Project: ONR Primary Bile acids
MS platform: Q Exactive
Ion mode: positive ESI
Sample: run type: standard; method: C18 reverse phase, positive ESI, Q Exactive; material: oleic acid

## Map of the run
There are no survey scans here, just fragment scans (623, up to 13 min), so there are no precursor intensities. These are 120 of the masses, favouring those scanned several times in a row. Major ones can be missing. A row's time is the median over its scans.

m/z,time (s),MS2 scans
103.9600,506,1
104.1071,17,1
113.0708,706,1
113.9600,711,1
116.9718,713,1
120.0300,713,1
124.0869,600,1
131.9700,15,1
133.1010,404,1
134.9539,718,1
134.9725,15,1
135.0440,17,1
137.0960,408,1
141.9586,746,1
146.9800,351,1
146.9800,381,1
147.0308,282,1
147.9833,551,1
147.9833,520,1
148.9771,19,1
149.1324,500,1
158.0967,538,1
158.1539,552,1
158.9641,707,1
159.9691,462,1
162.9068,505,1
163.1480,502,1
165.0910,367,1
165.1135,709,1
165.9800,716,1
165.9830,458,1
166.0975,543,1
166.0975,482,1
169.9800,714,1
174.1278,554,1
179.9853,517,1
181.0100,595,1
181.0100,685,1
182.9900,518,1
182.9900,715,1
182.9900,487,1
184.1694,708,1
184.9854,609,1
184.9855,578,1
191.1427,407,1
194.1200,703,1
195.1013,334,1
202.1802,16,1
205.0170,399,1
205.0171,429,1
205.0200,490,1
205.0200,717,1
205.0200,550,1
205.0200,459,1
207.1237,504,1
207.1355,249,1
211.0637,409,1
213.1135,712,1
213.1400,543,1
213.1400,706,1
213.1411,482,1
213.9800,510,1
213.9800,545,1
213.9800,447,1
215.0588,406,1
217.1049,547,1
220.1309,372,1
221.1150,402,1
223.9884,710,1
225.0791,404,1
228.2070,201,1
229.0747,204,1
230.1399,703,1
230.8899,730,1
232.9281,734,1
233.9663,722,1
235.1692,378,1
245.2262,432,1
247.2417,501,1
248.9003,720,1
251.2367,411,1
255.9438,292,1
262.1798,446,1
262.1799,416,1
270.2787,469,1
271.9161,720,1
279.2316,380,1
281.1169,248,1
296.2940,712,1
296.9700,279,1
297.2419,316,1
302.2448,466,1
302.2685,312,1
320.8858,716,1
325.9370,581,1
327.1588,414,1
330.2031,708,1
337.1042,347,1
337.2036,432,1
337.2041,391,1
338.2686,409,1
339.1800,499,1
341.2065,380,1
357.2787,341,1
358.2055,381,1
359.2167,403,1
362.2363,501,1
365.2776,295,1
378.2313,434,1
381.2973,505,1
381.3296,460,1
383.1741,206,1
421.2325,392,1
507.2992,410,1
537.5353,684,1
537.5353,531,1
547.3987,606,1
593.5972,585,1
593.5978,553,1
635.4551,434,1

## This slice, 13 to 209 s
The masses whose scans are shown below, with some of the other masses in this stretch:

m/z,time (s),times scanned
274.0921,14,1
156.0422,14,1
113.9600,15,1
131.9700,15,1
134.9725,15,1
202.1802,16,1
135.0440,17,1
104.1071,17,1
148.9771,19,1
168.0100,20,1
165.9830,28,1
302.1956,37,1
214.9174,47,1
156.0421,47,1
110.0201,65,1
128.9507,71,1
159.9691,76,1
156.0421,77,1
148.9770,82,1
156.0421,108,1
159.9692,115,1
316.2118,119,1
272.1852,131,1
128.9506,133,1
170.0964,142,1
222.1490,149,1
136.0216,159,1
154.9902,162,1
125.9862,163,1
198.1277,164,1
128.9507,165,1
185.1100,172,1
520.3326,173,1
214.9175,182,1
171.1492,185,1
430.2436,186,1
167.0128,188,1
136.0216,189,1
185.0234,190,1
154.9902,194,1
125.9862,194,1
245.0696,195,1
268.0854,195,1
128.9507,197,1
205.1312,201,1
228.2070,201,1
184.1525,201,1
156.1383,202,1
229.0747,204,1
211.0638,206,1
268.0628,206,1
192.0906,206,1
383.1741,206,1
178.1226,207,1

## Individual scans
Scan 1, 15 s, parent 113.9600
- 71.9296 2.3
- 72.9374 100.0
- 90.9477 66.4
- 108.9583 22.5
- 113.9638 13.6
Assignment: Reads as inorganic or metal-containing ion. Confidence 0.80.

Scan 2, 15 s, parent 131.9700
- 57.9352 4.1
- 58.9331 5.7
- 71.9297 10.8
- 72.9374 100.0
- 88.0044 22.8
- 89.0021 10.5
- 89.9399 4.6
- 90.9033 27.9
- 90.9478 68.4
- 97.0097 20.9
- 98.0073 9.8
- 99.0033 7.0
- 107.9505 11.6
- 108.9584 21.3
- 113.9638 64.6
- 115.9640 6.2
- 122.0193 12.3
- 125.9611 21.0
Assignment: Reads as inorganic or metal-containing ion. Confidence 0.80.

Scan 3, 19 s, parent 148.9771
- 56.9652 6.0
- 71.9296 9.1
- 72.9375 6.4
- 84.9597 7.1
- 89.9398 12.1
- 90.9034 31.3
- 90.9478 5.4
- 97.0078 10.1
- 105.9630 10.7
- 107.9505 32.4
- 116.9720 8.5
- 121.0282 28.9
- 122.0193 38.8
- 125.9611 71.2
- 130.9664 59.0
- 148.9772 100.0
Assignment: Reads as inorganic or metal-containing ion. Confidence 0.80.

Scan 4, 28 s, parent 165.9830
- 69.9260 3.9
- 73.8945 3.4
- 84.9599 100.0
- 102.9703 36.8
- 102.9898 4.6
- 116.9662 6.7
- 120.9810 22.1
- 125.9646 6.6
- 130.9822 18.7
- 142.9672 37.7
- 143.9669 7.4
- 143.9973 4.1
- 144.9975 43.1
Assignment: Reads as inorganic or metal-containing ion. Confidence 0.80.

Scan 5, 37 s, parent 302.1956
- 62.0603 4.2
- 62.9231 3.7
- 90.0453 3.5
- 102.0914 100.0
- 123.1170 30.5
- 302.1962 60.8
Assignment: [M+H]+ of C15H27NO5, probably CC1(C)CC(OC(=O)CCC(=O)O)CC(C)(C)N1CCO. Confidence 0.71.
Candidates for C15H27NO5 [M+H]+, with the chance of each: CC1(C)CC(OC(=O)CCC(=O)O)CC(C)(C)N1CCO (0.71); none of these (0.29)
Peak assignments: 62.0603: C2H8NO+; 102.0914: C5H12NO+; 123.1170: C9H15+; 302.1962: precursor

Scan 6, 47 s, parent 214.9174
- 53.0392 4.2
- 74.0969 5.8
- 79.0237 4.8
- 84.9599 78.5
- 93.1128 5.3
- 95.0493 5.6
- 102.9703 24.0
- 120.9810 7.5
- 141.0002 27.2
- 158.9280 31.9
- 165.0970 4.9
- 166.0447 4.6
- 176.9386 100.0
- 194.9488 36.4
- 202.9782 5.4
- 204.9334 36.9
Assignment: Reads as inorganic or metal-containing ion. Confidence 0.80.

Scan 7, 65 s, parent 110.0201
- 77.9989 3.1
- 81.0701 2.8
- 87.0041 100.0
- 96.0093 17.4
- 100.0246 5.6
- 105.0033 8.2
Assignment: Reads as inorganic or metal-containing ion. Confidence 0.92.

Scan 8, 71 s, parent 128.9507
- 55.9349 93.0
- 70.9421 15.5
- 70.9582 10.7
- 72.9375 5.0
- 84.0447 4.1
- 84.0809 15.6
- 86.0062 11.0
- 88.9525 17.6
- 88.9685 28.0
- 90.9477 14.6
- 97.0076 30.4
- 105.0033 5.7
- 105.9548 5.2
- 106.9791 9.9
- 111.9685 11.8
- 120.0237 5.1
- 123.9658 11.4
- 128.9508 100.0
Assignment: Reads as inorganic or metal-containing ion. Confidence 0.80.

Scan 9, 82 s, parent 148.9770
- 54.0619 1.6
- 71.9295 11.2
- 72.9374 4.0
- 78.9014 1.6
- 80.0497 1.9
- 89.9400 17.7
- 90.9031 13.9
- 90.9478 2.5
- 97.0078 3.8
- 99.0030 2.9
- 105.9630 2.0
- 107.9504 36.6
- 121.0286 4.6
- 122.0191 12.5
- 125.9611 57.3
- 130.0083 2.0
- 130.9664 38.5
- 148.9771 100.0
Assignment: Reads as inorganic or metal-containing ion. Confidence 0.80.

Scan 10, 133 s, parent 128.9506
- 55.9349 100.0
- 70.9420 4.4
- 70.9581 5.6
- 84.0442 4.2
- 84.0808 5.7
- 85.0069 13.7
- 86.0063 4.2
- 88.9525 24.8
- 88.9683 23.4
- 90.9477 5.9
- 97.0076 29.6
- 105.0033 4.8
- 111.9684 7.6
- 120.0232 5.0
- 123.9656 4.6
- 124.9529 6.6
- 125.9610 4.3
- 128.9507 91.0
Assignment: Reads as inorganic or metal-containing ion. Confidence 0.80.

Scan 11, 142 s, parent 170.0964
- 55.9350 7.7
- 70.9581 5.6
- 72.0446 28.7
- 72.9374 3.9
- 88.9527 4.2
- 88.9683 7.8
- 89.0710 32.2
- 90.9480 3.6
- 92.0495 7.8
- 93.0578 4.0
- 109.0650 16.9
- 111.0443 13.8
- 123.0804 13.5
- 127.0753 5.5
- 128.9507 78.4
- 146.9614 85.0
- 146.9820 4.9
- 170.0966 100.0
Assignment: Ion formula C12H12N+; adduct and structure open. Much of the strong signal is not assigned to this ion.

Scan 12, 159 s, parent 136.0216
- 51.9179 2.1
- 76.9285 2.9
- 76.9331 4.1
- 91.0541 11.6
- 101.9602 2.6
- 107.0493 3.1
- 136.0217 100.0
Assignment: No formula scored well. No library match.

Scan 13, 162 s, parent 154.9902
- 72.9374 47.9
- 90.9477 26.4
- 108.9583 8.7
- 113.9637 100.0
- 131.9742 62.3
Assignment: Reads as inorganic or metal-containing ion. Confidence 0.80.

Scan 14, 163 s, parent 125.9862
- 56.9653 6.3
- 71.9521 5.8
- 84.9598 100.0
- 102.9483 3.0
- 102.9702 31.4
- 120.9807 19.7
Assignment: Likely calcium adduct ion: CaC3H4NO2+. Confidence 0.65.

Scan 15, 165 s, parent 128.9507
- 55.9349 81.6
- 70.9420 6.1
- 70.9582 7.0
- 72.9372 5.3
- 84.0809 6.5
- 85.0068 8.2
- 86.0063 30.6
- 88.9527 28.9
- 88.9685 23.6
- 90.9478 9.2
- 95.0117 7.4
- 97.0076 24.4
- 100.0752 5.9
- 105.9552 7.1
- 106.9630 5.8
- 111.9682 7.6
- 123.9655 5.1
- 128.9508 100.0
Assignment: Reads as inorganic or metal-containing ion. Confidence 0.80.

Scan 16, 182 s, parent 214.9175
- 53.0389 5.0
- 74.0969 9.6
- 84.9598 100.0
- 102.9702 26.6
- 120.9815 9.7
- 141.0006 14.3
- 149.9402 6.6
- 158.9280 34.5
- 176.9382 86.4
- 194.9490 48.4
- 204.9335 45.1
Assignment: Reads as inorganic or metal-containing ion. Confidence 0.80.

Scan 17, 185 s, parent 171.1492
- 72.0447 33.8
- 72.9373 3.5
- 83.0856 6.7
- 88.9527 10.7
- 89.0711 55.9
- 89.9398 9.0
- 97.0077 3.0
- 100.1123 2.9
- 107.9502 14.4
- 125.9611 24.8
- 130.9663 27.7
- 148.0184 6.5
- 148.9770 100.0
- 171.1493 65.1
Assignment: Best ion formula, uncertain: C9H19N2O+. Much of the strong signal is not assigned to this ion.

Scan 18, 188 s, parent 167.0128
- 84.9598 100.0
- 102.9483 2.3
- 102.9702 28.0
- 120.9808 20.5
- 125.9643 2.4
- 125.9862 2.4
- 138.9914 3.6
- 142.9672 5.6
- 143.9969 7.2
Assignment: Reads as inorganic or metal-containing ion. Confidence 0.80.

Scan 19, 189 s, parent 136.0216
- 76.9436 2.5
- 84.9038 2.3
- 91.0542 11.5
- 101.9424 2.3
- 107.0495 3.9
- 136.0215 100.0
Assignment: Best ion formula, uncertain: C7H6NS+.

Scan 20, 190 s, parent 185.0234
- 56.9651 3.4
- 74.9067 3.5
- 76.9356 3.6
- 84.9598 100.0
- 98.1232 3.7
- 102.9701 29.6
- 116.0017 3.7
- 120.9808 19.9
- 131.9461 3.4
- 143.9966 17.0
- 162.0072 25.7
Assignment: Likely calcium adduct ion: CaC5H9N2O3+. Confidence 0.93.

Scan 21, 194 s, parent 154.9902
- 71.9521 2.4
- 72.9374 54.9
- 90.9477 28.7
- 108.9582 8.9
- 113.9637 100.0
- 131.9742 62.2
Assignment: Reads as inorganic or metal-containing ion. Confidence 0.80.

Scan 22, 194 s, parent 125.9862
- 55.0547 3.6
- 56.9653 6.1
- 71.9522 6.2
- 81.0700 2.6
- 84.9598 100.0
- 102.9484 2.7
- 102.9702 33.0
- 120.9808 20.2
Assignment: Likely calcium adduct ion: CaC3H4NO2+. Confidence 0.65.

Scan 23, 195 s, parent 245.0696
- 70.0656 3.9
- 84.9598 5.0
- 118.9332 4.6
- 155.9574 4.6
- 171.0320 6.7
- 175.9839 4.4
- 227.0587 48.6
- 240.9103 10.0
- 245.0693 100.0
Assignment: Reads as metal adduct ion. This scan alone may not settle the call. Confidence 0.90.

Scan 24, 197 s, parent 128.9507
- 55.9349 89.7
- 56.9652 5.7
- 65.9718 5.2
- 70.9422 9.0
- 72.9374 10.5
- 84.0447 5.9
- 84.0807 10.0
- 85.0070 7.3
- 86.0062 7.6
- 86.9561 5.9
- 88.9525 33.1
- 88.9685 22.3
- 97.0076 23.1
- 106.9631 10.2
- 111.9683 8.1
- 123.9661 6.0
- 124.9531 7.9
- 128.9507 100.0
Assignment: Reads as inorganic or metal-containing ion. Confidence 0.80.

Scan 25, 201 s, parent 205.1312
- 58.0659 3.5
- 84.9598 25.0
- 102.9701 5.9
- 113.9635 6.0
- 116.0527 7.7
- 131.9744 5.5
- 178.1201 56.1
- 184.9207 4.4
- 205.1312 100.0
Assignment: Best ion formula, uncertain: C10H18N2NaO+. Confidence 0.79.
Peak assignments: 58.0659: C3H8N+; 178.1201: C9H17NNaO+ loss of HCN; 205.1312: precursor

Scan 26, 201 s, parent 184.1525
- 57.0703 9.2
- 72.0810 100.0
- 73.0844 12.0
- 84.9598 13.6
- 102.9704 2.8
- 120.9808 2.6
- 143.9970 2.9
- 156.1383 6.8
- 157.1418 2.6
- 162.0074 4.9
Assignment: No formula scored well. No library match.

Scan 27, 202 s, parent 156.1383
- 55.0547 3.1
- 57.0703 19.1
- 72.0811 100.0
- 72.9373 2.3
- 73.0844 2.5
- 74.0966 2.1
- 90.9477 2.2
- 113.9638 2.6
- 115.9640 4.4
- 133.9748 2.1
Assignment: Likely formula C9H17NO ([M+H]+, ion C9H18NO+). Confidence 0.72.
Peak assignments: 57.0703: C4H9+ loss of C5H9NO; 72.0811: C4H10N+ loss of C5H8O

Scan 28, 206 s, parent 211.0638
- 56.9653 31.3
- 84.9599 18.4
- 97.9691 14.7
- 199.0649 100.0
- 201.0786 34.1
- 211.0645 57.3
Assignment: Likely calcium adduct ion: CaC9H15O3+. Confidence 0.88.

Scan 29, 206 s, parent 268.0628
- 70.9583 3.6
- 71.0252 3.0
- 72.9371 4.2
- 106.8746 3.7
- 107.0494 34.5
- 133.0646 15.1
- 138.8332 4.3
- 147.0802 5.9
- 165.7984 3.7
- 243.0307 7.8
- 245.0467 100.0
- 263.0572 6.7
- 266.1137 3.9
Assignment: No formula scored well. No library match.

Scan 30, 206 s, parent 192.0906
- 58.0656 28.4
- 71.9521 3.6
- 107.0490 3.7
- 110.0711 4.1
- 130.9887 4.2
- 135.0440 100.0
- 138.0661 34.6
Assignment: No formula scored well. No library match.

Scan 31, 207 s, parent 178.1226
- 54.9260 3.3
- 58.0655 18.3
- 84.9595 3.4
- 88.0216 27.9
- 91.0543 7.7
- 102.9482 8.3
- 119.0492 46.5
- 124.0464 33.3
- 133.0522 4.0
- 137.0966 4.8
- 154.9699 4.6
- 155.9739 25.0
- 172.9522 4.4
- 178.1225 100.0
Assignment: Ion formula C11H16NO+; adduct and structure open.

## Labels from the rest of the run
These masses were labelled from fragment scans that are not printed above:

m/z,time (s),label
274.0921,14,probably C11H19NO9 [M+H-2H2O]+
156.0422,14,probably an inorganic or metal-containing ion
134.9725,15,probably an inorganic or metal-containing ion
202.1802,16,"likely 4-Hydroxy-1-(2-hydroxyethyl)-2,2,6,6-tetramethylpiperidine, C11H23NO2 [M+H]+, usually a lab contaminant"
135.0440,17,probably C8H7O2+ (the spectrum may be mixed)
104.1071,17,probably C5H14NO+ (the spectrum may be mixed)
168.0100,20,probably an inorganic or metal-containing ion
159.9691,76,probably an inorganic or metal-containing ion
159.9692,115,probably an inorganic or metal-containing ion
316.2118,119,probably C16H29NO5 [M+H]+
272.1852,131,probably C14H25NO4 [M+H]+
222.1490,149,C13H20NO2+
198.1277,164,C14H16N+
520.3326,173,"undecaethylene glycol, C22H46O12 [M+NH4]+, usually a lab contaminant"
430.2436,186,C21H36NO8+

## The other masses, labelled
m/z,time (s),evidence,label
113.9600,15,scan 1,probably an inorganic or metal-containing ion
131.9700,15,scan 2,probably an inorganic or metal-containing ion
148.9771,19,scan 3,probably an inorganic or metal-containing ion
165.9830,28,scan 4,probably an inorganic or metal-containing ion
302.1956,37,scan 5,"likely CC1(C)CC(OC(=O)CCC(=O)O)CC(C)(C)N1CCO, C15H27NO5 [M+H]+, usually a lab contaminant"
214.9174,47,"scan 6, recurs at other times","probably an inorganic or metal-containing ion (perhaps background, or a peak's tail)"
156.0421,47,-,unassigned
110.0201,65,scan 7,probably an inorganic or metal-containing ion
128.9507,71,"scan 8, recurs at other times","probably an inorganic or metal-containing ion (perhaps background, or a peak's tail)"
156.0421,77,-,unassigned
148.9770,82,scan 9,probably an inorganic or metal-containing ion
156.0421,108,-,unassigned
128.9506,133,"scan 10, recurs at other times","probably an inorganic or metal-containing ion (perhaps background, or a peak's tail)"
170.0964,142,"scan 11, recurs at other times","probably C12H12N+ (the spectrum may be mixed) (perhaps background, or a peak's tail)"
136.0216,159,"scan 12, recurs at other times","unassigned (perhaps background, or a peak's tail)"
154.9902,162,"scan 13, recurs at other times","probably an inorganic or metal-containing ion (perhaps background, or a peak's tail)"
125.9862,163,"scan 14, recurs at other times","probably a calcium adduct ion (perhaps background, or a peak's tail)"
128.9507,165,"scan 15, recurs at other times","probably an inorganic or metal-containing ion (perhaps background, or a peak's tail)"
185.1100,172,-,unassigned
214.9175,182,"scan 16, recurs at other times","probably an inorganic or metal-containing ion (perhaps background, or a peak's tail)"
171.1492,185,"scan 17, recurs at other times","tentatively C9H19N2O+ (the spectrum may be mixed) (perhaps background, or a peak's tail)"
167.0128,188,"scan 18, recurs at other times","probably an inorganic or metal-containing ion (perhaps background, or a peak's tail)"
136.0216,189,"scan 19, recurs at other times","tentatively C7H6NS+ (perhaps background, or a peak's tail)"
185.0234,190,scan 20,probably a calcium adduct ion
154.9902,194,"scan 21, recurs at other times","probably an inorganic or metal-containing ion (perhaps background, or a peak's tail)"
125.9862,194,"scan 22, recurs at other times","probably a calcium adduct ion (perhaps background, or a peak's tail)"
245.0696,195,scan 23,probably a metal adduct ion
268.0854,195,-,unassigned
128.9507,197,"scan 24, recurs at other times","probably an inorganic or metal-containing ion (perhaps background, or a peak's tail)"
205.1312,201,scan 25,tentatively C10H18N2NaO+
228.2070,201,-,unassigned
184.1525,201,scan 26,unassigned
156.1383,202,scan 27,probably C9H17NO [M+H]+
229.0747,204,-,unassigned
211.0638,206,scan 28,probably a calcium adduct ion
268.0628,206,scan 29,unassigned
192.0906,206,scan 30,unassigned
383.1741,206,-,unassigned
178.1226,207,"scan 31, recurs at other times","probably C11H16NO+ (perhaps background, or a peak's tail)"